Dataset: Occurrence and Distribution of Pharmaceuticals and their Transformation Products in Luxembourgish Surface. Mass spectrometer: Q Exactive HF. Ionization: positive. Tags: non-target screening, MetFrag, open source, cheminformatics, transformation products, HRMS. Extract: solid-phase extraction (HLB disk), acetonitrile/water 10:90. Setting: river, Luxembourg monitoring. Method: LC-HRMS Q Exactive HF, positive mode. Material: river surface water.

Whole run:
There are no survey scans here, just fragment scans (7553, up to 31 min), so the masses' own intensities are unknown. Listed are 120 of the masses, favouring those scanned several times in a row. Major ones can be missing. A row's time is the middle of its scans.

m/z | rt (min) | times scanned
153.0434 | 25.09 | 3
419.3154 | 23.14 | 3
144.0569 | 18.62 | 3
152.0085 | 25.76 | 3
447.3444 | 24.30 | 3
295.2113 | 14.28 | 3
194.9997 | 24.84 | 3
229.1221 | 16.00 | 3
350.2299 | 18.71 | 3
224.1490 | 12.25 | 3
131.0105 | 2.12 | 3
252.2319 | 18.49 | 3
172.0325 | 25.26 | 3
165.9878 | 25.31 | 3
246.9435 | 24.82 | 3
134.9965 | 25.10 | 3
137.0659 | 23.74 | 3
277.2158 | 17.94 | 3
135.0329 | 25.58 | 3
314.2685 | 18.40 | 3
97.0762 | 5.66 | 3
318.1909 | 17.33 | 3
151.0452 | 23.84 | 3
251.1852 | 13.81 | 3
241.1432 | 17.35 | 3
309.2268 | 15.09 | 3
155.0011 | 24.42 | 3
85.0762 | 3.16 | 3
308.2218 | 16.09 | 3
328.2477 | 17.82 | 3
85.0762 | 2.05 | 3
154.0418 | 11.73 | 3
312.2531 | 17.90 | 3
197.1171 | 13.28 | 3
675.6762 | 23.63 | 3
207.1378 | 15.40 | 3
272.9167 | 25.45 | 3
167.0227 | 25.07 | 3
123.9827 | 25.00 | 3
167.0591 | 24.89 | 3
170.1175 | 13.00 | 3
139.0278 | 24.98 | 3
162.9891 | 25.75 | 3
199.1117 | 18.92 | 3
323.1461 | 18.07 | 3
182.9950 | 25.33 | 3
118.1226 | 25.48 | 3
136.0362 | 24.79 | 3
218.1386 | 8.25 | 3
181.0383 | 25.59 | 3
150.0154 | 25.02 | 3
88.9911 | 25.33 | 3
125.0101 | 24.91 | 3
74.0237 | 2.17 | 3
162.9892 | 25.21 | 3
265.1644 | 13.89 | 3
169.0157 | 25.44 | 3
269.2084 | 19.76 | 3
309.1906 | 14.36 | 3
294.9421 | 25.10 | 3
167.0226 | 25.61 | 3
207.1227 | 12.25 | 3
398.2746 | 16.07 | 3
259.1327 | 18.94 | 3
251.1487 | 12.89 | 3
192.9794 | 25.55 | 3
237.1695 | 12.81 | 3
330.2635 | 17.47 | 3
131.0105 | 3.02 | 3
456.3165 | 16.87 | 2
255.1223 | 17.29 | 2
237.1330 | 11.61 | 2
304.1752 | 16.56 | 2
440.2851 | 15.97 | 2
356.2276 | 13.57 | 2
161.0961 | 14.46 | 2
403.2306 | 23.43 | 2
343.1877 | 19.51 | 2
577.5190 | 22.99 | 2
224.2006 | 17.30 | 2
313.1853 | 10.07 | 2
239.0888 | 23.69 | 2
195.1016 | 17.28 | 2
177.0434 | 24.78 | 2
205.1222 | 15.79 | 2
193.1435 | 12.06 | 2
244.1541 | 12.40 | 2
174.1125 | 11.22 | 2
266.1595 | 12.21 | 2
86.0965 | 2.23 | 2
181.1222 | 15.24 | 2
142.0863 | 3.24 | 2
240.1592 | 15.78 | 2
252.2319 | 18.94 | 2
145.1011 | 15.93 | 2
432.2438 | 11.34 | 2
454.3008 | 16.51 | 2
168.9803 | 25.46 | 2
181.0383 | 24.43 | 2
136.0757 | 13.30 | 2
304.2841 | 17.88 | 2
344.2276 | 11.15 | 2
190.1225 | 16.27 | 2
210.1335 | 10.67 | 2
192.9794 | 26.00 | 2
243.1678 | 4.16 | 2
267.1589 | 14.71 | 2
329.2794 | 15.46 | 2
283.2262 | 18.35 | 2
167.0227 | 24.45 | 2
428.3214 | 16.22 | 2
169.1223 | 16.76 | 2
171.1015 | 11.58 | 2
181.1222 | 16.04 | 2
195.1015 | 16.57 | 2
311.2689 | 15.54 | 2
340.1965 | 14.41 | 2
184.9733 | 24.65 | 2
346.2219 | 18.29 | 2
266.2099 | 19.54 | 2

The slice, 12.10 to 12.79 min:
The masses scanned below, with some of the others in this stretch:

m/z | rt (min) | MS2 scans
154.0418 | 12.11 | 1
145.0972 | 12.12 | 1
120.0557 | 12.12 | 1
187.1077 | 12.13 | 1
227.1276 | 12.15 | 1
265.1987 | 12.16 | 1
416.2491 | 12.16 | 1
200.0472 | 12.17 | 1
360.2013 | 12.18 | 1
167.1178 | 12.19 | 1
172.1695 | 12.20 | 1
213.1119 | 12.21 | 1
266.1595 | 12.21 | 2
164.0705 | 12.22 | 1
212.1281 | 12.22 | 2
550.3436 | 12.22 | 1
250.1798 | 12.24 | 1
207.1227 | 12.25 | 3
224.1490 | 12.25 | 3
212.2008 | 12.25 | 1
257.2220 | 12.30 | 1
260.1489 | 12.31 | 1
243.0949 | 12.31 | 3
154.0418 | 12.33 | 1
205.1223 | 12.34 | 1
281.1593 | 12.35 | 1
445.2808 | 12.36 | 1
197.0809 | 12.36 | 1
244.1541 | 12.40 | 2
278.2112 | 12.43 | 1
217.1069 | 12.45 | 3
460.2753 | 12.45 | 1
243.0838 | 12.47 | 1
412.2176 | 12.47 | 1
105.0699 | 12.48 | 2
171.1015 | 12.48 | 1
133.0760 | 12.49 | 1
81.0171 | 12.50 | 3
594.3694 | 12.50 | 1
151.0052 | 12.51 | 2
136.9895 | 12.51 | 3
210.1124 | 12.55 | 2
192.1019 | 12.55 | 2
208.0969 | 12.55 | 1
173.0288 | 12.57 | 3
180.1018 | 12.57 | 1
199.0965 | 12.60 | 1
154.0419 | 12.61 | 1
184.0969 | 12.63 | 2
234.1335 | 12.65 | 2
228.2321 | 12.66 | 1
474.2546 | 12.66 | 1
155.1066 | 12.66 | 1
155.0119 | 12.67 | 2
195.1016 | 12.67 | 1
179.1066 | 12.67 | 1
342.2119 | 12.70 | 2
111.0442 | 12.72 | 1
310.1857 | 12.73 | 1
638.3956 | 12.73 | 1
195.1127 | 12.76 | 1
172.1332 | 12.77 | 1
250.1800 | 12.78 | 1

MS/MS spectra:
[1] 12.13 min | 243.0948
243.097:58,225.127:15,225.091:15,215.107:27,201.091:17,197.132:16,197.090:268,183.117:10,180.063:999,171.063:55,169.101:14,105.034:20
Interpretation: Tentatively N(6)-trifluoroacetyl-lysine, NC(CCCCNC(=O)C(F)(F)F)C(=O)O (C8H13F3N2O3, [M+H]+). Estimated probability 0.63. Class: Carboxylic acids and derivatives.
Peaks: 171.063: C6H10F3O2+ loss of C2H4N2O; 180.063: C7H9F3NO+ loss of CH5NO2; 197.090: C7H12F3N2O+ loss of CH2O2; 243.097: C8H14F3N2O3+ precursor
Ranked candidates for C8H13F3N2O3 [M+H]+: N(6)-trifluoroacetyl-lysine, NC(CCCCNC(=O)C(F)(F)F)C(=O)O, p=63%; not listed, p=37%

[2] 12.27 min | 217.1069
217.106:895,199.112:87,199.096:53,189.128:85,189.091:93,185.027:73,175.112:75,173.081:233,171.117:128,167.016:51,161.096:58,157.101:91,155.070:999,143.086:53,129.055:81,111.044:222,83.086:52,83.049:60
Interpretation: C10H17O5+; most likely C10H16O5 as [M+H]+. No structure assigned. Estimated probability 0.76.
Peaks: 83.049: C5H7O+ loss of C5H10O4; 83.086: C6H11+ loss of C4H6O5; 111.044: C6H7O2+ loss of C4H10O3; 129.055: C6H9O3+ loss of C4H8O2; 155.070: C8H11O3+ loss of C2H6O2; 173.081: C8H13O4+ loss of C2H4O; 199.096: C10H15O4+ loss of H2O; 217.106: C10H17O5+ precursor

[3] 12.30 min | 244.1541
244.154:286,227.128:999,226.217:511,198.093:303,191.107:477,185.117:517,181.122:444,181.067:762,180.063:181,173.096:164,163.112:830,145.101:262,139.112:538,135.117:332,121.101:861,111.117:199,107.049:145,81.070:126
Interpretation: Tentatively 2-[2-(2-phenoxyethoxy)ethoxy]ethanol, OCCOCCOCCOc1ccccc1 (C12H18O4, [M+NH4]+). Estimated probability 0.68. Class: Phenol ethers. This scan alone may not settle the call.
Peaks: 81.070: C6H9+ loss of C6H13NO4; 107.049: C7H7O+; 111.117: C8H15+ loss of C4H7NO4; 121.101: C9H13+ loss of C3H9NO4; 135.117: C10H15+ loss of C2H7NO4; 139.112: C9H15O+ loss of C3H7NO3; 145.101: C11H13+; 163.112: C11H15O+; 173.096: C12H13O+; 181.122: C11H17O2+ loss of CH5NO2; 185.117: C10H17O3+ loss of C2H5NO; 191.107: C12H15O2+ loss of 2 H2O + NH3; 227.128: C12H19O4+ loss of NH3; 244.154: C12H22NO4+ precursor
Ranked candidates for C12H18O4 [M+NH4]+: 2-[2-(2-phenoxyethoxy)ethoxy]ethanol, OCCOCCOCCOc1ccccc1, p=68%; not listed, p=32%

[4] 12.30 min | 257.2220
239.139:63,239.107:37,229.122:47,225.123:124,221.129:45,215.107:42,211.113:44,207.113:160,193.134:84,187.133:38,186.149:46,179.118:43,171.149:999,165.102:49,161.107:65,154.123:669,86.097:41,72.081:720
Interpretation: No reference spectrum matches. Formula candidates: C14H29N2O2+, score 0.27. Fragments with one fitting formula: 72.081 C4H10N+.

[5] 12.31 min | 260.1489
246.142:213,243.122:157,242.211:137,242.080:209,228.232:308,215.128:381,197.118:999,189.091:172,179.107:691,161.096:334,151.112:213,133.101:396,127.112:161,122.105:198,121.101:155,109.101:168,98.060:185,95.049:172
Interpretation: Tentative composition C12H22NO5+. Estimated probability 0.79.
Peaks: 95.049: C6H7O+ loss of C6H15NO4; 109.101: C8H13+ loss of C4H9NO5; 121.101: C9H13+ loss of C3H9NO5; 127.112: C8H15O+ loss of C4H7NO4; 133.101: C10H13+; 151.112: C10H15O+ loss of C2H7NO4; 161.096: C11H13O+; 179.107: C11H15O2+; 189.091: C12H13O2+; 197.118: C11H17O3+ loss of CH5NO2; 215.128: C11H19O4+ loss of CH3NO; 243.122: C12H19O5+ loss of NH3

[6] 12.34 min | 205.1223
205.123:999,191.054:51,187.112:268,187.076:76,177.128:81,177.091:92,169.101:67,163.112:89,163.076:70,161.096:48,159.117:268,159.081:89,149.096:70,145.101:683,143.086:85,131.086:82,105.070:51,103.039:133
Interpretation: Ion formula C13H17O2+; adduct and structure open. Estimated probability 1.00.
Peaks: 105.070: C8H9+ loss of C5H8O2; 131.086: C10H11+ loss of C3H6O2; 143.086: C11H11+ loss of C2H6O2; 145.101: C11H13+ loss of C2H4O2; 149.096: C10H13O+ loss of C3H4O; 159.081: C11H11O+ loss of C2H6O; 159.117: C12H15+ loss of CH2O2; 161.096: C11H13O+ loss of C2H4O; 163.076: C10H11O2+ loss of C3H6; 163.112: C11H15O+ loss of C2H2O; 169.101: C13H13+ loss of 2 H2O; 177.091: C11H13O2+ loss of C2H4; 177.128: C12H17O+ loss of CO; 187.112: C13H15O+ loss of H2O; 205.123: C13H17O2+ precursor

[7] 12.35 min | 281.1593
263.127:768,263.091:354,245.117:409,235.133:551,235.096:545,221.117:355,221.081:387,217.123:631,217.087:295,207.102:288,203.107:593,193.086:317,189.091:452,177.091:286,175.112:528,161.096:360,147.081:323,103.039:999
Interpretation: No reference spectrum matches. No confident formula. Fragments with one fitting formula: 103.039 C4H7O3+.

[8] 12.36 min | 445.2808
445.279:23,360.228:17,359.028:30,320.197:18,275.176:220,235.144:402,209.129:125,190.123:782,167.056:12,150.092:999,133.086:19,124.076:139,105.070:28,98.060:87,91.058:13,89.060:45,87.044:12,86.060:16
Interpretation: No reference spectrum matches. Formula candidates: C24H37N4O4+, score 0.28. Fragments with one fitting formula: 150.092 C9H12NO+, 124.076 C7H10NO+, 98.060 C5H8NO+.

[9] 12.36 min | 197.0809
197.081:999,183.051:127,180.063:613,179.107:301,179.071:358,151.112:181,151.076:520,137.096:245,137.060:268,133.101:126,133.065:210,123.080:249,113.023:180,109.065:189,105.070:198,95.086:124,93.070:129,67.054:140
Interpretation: C10H13O4+; most likely C10H12O4 as [M+H]+. No structure assigned. Estimated probability 0.78.
Peaks: 67.054: C5H7+ loss of C5H6O4; 93.070: C7H9+ loss of C3H4O4; 95.086: C7H11+ loss of C3H2O4; 105.070: C8H9+ loss of C2H4O4; 109.065: C7H9O+ loss of C3H4O3; 113.023: C5H5O3+ loss of C5H8O; 123.080: C8H11O+ loss of C2H2O3; 133.065: C9H9O+ loss of CH2O2 + H2O; 137.060: C8H9O2+ loss of C2H4O2; 151.076: C9H11O2+ loss of CH2O2; 179.071: C10H11O3+ loss of H2O; 197.081: C10H13O4+ precursor

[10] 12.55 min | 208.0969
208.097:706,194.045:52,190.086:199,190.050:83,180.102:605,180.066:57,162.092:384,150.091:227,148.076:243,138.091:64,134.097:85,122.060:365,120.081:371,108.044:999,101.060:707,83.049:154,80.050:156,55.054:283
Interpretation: Ion formula C11H14NO3+; adduct and structure open. Estimated probability 0.99.
Peaks: 55.054: C4H7+ loss of C7H7NO3; 80.050: C5H6N+ loss of C6H8O3; 83.049: C5H7O+ loss of C6H7NO2; 101.060: C5H9O2+ loss of C6H5NO; 108.044: C6H6NO+ loss of C5H8O2; 120.081: C8H10N+ loss of C3H4O3; 122.060: C7H8NO+ loss of C4H6O2; 134.097: C9H12N+ loss of C2H2O3; 138.091: C8H12NO+ loss of C3H2O2; 148.076: C9H10NO+ loss of C2H4O2; 150.091: C9H12NO+ loss of C2H2O2; 162.092: C10H12NO+ loss of CH2O2; 180.066: C9H10NO3+ loss of C2H4; 180.102: C10H14NO2+ loss of CO; 190.086: C11H12NO2+ loss of H2O; 208.097: C11H14NO3+ precursor
Ranked candidates: 5-[2-formyl-5-(hydroxymethyl)pyrrol-1-yl]pentanoic acid, O=Cc1ccc(CO)n1CCCCC(=O)O as [M+H-H2O]+ (in silico), p=6%; CC(C)C1C(=O)OCc2ccc(C=O)n21 as [M+H]+, p=6%; CC(CC(=O)O)Cn1c(C=O)ccc1CO as [M+H-H2O]+ (in silico), p=3%; not listed, p=85%

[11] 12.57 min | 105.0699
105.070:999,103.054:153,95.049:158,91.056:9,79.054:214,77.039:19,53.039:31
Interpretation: Ion formula C8H9+; adduct and structure open.

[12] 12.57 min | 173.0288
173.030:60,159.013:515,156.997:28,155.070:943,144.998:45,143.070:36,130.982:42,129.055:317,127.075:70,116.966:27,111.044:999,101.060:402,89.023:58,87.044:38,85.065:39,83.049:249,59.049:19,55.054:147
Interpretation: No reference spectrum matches. No confident formula. Fragments with one fitting formula: 55.054 C4H7+.

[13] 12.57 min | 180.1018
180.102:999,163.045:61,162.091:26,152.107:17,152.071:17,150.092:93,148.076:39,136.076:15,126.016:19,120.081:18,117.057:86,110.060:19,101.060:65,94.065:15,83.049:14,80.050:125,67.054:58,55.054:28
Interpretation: Ion formula C10H14NO2+; adduct and structure open. Estimated probability 0.99.
Peaks: 55.054: C4H7+ loss of C6H7NO2; 67.054: C5H7+ loss of C5H7NO2; 80.050: C5H6N+ loss of C5H8O2; 83.049: C5H7O+ loss of C5H7NO; 94.065: C6H8N+ loss of C4H6O2; 101.060: C5H9O2+ loss of C5H5N; 110.060: C6H8NO+ loss of C4H6O; 117.057: C8H7N+•; 120.081: C8H10N+ loss of C2H4O2; 136.076: C8H10NO+ loss of C2H4O; 148.076: C9H10NO+ loss of CH4O; 150.092: C9H12NO+ loss of CH2O; 152.071: C8H10NO2+ loss of C2H4; 152.107: C9H14NO+ loss of CO; 162.091: C10H12NO+ loss of H2O; 180.102: C10H14NO2+ precursor

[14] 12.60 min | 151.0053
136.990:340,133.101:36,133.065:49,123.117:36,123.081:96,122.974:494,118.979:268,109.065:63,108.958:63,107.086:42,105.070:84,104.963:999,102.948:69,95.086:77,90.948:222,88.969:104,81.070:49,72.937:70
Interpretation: Reads as inorganic or metal-containing ion. Estimated probability 0.80.

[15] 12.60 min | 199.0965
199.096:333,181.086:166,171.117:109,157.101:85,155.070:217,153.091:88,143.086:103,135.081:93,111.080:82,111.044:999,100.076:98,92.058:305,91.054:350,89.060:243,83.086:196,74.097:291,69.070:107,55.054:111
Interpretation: Ion formula C10H15O4+; adduct and structure open. Estimated probability 0.99.
Peaks: 55.054: C4H7+ loss of C6H8O4; 69.070: C5H9+ loss of C5H6O4; 83.086: C6H11+ loss of C4H4O4; 89.060: C4H9O2+ loss of C6H6O2; 91.054: C7H7+ loss of C3H8O4; 111.044: C6H7O2+ loss of C4H8O2; 111.080: C7H11O+ loss of C3H4O3; 135.081: C9H11O+ loss of CH2O2 + H2O; 153.091: C9H13O2+ loss of CH2O2; 155.070: C8H11O3+ loss of C2H4O; 181.086: C10H13O3+ loss of H2O; 199.096: C10H15O4+ precursor

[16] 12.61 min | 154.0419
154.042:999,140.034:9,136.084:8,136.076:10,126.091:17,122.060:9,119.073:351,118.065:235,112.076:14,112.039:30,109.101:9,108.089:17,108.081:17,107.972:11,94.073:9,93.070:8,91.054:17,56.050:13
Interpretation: Tentative composition C8H9ClN+. The call may need more than this one scan. Estimated probability 0.84.
Peaks: 91.054: C7H7+ loss of CH2ClN; 118.065: C8H8N+ loss of HCl; 119.073: C8H9N+•; 154.042: C8H9ClN+ precursor
Ranked candidates for C8H8ClN [M+H]+: 5-chloro-2,3-dihydro-1H-indole, Clc1ccc2c(c1)CCN2, p=9%; 4-chloro-2,3-dihydro-1H-indole, Clc1cccc2c1CCN2, p=6%; 7-chloro-2,3-dihydro-1H-indole, Clc1cccc2c1NCC2, p=5%; not listed, p=80%

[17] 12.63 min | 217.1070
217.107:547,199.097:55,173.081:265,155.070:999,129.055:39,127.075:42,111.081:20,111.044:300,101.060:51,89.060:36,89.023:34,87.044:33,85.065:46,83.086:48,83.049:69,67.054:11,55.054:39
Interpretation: Tentatively Lactone G (AA-DEG), O=C1CCCCC(=O)OCCOCCO1 or a related isomer (C10H16O5, [M+H]+). Estimated probability 0.62.
Peaks: 83.049: C5H7O+ loss of C5H10O4; 83.086: C6H11+ loss of C4H6O5; 85.065: C5H9O+ loss of C5H8O4; 101.060: C5H9O2+ loss of C5H8O3; 111.044: C6H7O2+ loss of C4H10O3; 127.075: C7H11O2+ loss of C3H6O3; 155.070: C8H11O3+ loss of C2H6O2; 173.081: C8H13O4+ loss of C2H4O; 199.097: C10H15O4+ loss of H2O; 217.107: C10H17O5+ precursor
Ranked candidates for C10H16O5 [M+H]+: Lactone G (AA-DEG), O=C1CCCCC(=O)OCCOCCO1, p=47%; not listed, p=53%

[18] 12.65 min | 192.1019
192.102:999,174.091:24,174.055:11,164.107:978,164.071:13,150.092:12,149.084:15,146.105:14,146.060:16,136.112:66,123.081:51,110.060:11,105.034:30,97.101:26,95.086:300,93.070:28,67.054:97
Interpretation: Ion formula C11H14NO2+; adduct and structure open. Estimated probability 0.98.
Peaks: 67.054: C5H7+ loss of C6H7NO2; 95.086: C7H11+ loss of C4H3NO2; 123.081: C8H11O+ loss of C3H3NO; 136.112: C9H14N+ loss of C2O2; 164.107: C10H14NO+ loss of CO; 192.102: C11H14NO2+ precursor

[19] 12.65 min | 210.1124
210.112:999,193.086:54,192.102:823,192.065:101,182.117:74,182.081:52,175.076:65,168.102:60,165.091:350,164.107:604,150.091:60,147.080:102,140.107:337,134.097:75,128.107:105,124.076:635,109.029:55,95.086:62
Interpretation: Ion formula C11H16NO3+; adduct and structure open. Estimated probability 1.00.
Peaks: 95.086: C7H11+ loss of C4H5NO3; 109.029: C6H5O2+ loss of C5H11NO; 124.076: C7H10NO+ loss of C4H6O2; 128.107: C7H14NO+ loss of C4H2O2; 134.097: C9H12N+ loss of C2H4O3; 140.107: C8H14NO+ loss of C3H2O2; 147.080: C10H11O+ loss of CH5NO2; 150.091: C9H12NO+ loss of C2H4O2; 164.107: C10H14NO+ loss of CH2O2; 165.091: C10H13O2+ loss of CH3NO; 168.102: C9H14NO2+ loss of C2H2O; 175.076: C11H11O2+ loss of H2O + NH3; 182.081: C9H12NO3+ loss of C2H4; 182.117: C10H16NO2+ loss of CO; 192.102: C11H14NO2+ loss of H2O; 193.086: C11H13O3+ loss of NH3; 210.112: C11H16NO3+ precursor

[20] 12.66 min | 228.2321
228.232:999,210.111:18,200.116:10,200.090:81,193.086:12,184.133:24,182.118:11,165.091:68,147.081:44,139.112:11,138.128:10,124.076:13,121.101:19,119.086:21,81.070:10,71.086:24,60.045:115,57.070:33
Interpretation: Tentative composition C14H30NO+.

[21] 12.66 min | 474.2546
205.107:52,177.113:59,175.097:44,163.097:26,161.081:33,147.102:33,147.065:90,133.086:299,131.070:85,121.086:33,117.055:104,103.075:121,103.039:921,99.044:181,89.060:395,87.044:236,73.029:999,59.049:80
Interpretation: C19H40NO12+; most likely C19H36O12 as [M+NH4]+. No structure assigned. Estimated probability 0.88. Class: Carboxylic acids and derivatives.
Peaks: 59.049: C3H7O+; 73.029: C3H5O2+; 87.044: C4H7O2+; 89.060: C4H9O2+; 99.044: C5H7O2+; 103.039: C4H7O3+; 103.075: C5H11O2+; 117.055: C5H9O3+; 131.070: C6H11O3+; 133.086: C6H13O3+; 147.065: C6H11O4+; 175.097: C8H15O4+; 177.113: C8H17O4+; 205.107: C9H17O5+
Ranked candidates for C19H36O12 [M+NH4]+: O=COCCOCCOCCOCCOCCOCCOCCOCCOCC(=O)O (in silico), p=16%; not listed, p=84%

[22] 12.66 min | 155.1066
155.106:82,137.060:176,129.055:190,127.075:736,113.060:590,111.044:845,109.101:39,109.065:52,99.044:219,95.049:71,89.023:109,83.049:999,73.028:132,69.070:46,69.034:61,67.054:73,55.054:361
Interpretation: C9H15O2+; most likely C9H14O2 as [M+H]+. No structure assigned. Estimated probability 0.76.
Peaks: 55.054: C4H7+ loss of C5H8O2; 67.054: C5H7+ loss of C4H8O2; 69.034: C4H5O+ loss of C5H10O; 69.070: C5H9+ loss of C4H6O2; 73.028: C3H5O2+ loss of C6H10; 83.049: C5H7O+ loss of C4H8O; 95.049: C6H7O+ loss of C3H8O; 99.044: C5H7O2+ loss of C4H8; 109.065: C7H9O+ loss of C2H6O; 111.044: C6H7O2+ loss of C3H8; 113.060: C6H9O2+ loss of C3H6; 127.075: C7H11O2+ loss of C2H4; 155.106: C9H15O2+ precursor

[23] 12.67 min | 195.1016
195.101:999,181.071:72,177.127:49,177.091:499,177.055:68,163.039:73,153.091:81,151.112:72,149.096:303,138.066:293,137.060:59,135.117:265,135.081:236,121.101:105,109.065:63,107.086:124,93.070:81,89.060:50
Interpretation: Ion formula C11H15O3+; adduct and structure open. Estimated probability 1.00.
Peaks: 93.070: C7H9+ loss of C4H6O3; 107.086: C8H11+ loss of C3H4O3; 109.065: C7H9O+ loss of C4H6O2; 121.101: C9H13+ loss of C2H2O3; 135.081: C9H11O+ loss of C2H4O2; 137.060: C8H9O2+ loss of C3H6O; 149.096: C10H13O+ loss of CH2O2; 151.112: C10H15O+ loss of CO2; 153.091: C9H13O2+ loss of C2H2O; 177.091: C11H13O2+ loss of H2O; 195.101: C11H15O3+ precursor

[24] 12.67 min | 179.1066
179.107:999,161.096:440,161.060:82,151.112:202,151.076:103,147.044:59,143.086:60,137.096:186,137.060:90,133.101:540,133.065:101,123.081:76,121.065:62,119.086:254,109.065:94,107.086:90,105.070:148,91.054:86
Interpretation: Ion formula C11H15O2+; adduct and structure open. Estimated probability 1.00.
Peaks: 91.054: C7H7+ loss of C4H8O2; 105.070: C8H9+ loss of C3H6O2; 107.086: C8H11+ loss of C3H4O2; 109.065: C7H9O+ loss of C4H6O; 119.086: C9H11+ loss of C2H4O2; 121.065: C8H9O+ loss of C3H6O; 123.081: C8H11O+ loss of C3H4O; 133.065: C9H9O+ loss of C2H6O; 133.101: C10H13+ loss of CH2O2; 137.060: C8H9O2+ loss of C3H6; 137.096: C9H13O+ loss of C2H2O; 143.086: C11H11+ loss of 2 H2O; 151.076: C9H11O2+ loss of C2H4; 151.112: C10H15O+ loss of CO; 161.096: C11H13O+ loss of H2O; 179.107: C11H15O2+ precursor

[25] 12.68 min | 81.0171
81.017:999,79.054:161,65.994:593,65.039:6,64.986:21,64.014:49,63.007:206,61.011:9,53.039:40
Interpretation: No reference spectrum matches. No confident formula. Precursor loses H2O to 63.007.

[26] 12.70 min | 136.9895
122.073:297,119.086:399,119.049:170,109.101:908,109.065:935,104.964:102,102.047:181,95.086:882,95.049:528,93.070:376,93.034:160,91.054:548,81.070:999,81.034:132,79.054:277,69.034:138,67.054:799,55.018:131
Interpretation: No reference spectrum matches. No confident formula. Precursor loses CH4O to 104.964. Fragments with one fitting formula: 55.018 C3H3O+.

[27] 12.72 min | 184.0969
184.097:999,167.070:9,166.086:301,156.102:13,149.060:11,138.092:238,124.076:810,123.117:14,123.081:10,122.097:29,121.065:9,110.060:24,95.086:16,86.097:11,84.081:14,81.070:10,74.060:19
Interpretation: C9H14NO3+; most likely C9H13NO3 as [M+H]+. No structure assigned. Estimated probability 0.91.
Peaks: 124.076: C7H10NO+ loss of C2H4O2; 138.092: C8H12NO+ loss of CH2O2; 166.086: C9H12NO2+ loss of H2O; 184.097: C9H14NO3+ precursor
Ranked candidates for C9H13NO3 [M+H]+: CC1(C)OC(=O)C2C(=O)NCCC21, p=7%; O=C(O)CC12CCCN1C(=O)CC2 (in silico), p=4%; not listed, p=89%

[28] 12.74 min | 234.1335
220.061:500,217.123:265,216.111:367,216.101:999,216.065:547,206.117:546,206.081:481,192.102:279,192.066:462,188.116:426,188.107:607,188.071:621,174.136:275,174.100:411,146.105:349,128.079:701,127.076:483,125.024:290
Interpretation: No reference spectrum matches. No confident formula. Fragments with one fitting formula: 127.076 C7H11O2+.

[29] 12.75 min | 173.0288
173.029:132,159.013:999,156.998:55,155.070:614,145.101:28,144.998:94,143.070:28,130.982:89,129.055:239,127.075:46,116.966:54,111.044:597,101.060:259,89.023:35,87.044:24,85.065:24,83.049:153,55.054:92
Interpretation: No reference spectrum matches. No confident formula. Fragments with one fitting formula: 55.054 C4H7+.

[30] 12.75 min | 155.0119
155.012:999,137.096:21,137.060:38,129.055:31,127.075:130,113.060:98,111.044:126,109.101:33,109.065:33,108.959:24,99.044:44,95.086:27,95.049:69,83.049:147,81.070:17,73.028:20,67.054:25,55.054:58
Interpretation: Probably not a sample metabolite as such: iron adduct ion, FeCH11N2O3+. This scan alone may not settle the call. Estimated probability 0.95.

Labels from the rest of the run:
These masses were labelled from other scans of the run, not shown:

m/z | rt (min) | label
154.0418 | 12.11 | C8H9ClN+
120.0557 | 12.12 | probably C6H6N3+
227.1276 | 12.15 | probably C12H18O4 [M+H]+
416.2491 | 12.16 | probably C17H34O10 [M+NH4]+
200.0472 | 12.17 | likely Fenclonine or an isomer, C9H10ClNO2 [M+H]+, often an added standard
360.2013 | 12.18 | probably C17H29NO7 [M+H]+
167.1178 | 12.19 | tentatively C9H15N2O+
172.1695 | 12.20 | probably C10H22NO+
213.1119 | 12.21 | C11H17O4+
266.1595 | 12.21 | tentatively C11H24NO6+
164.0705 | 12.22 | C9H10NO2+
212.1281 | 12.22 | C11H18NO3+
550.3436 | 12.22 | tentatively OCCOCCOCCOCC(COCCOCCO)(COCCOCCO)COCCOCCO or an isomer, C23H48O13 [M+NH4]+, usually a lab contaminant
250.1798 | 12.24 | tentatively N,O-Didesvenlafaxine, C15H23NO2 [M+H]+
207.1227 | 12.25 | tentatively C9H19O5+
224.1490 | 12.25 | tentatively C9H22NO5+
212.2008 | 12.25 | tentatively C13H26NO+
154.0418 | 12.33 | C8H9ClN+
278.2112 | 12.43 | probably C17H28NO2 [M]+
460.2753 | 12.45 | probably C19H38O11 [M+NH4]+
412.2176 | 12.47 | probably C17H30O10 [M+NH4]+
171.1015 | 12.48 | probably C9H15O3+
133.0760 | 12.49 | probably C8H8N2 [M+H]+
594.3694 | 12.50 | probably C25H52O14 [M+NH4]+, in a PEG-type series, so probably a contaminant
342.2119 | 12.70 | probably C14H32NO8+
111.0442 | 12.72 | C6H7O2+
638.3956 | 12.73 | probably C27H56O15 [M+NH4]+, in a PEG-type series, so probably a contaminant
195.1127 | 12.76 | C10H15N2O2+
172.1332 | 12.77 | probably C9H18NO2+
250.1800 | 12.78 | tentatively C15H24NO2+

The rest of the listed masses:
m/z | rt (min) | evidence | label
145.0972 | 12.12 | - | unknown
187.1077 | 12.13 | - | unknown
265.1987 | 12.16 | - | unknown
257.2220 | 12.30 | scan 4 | unknown
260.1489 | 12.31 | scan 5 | tentatively C12H22NO5+
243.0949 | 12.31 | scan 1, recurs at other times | tentatively N(6)-trifluoroacetyl-lysine, C8H13F3N2O3 [M+H]+ (perhaps background, or a peak's tail)
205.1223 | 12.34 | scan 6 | C13H17O2+
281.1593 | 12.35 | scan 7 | unknown
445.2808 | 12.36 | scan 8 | unknown
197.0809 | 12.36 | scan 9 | probably C10H12O4 [M+H]+
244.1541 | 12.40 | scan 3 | tentatively 2-[2-(2-phenoxyethoxy)ethoxy]ethanol, C12H18O4 [M+NH4]+, usually a lab contaminant
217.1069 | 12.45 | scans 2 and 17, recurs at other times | tentatively Lactone G (AA-DEG) or an isomer, C10H16O5 [M+H]+, usually a lab contaminant (perhaps background, or a peak's tail)
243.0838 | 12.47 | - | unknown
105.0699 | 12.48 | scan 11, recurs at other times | probably C8H9+ (perhaps background, or a peak's tail)
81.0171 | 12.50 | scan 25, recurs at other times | unknown (perhaps background, or a peak's tail)
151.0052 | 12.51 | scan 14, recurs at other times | probably an inorganic or metal-containing ion (perhaps background, or a peak's tail)
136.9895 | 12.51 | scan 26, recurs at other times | unknown (perhaps background, or a peak's tail)
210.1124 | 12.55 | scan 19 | C11H16NO3+
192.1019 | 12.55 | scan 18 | C11H14NO2+
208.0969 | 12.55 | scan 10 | C11H14NO3+
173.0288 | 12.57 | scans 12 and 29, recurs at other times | unknown (perhaps background, or a peak's tail)
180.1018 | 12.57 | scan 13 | C10H14NO2+
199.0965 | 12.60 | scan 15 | C10H15O4+
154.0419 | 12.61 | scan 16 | tentatively C8H9ClN+
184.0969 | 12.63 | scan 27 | probably C9H13NO3 [M+H]+
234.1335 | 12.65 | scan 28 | unknown
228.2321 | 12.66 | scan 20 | tentatively C14H30NO+
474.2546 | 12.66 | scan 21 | probably C19H36O12 [M+NH4]+
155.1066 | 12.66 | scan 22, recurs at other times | probably C9H14O2 [M+H]+ (perhaps background, or a peak's tail)
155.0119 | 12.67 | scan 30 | probably an iron adduct ion
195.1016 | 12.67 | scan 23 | C11H15O3+
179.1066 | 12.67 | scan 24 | C11H15O2+
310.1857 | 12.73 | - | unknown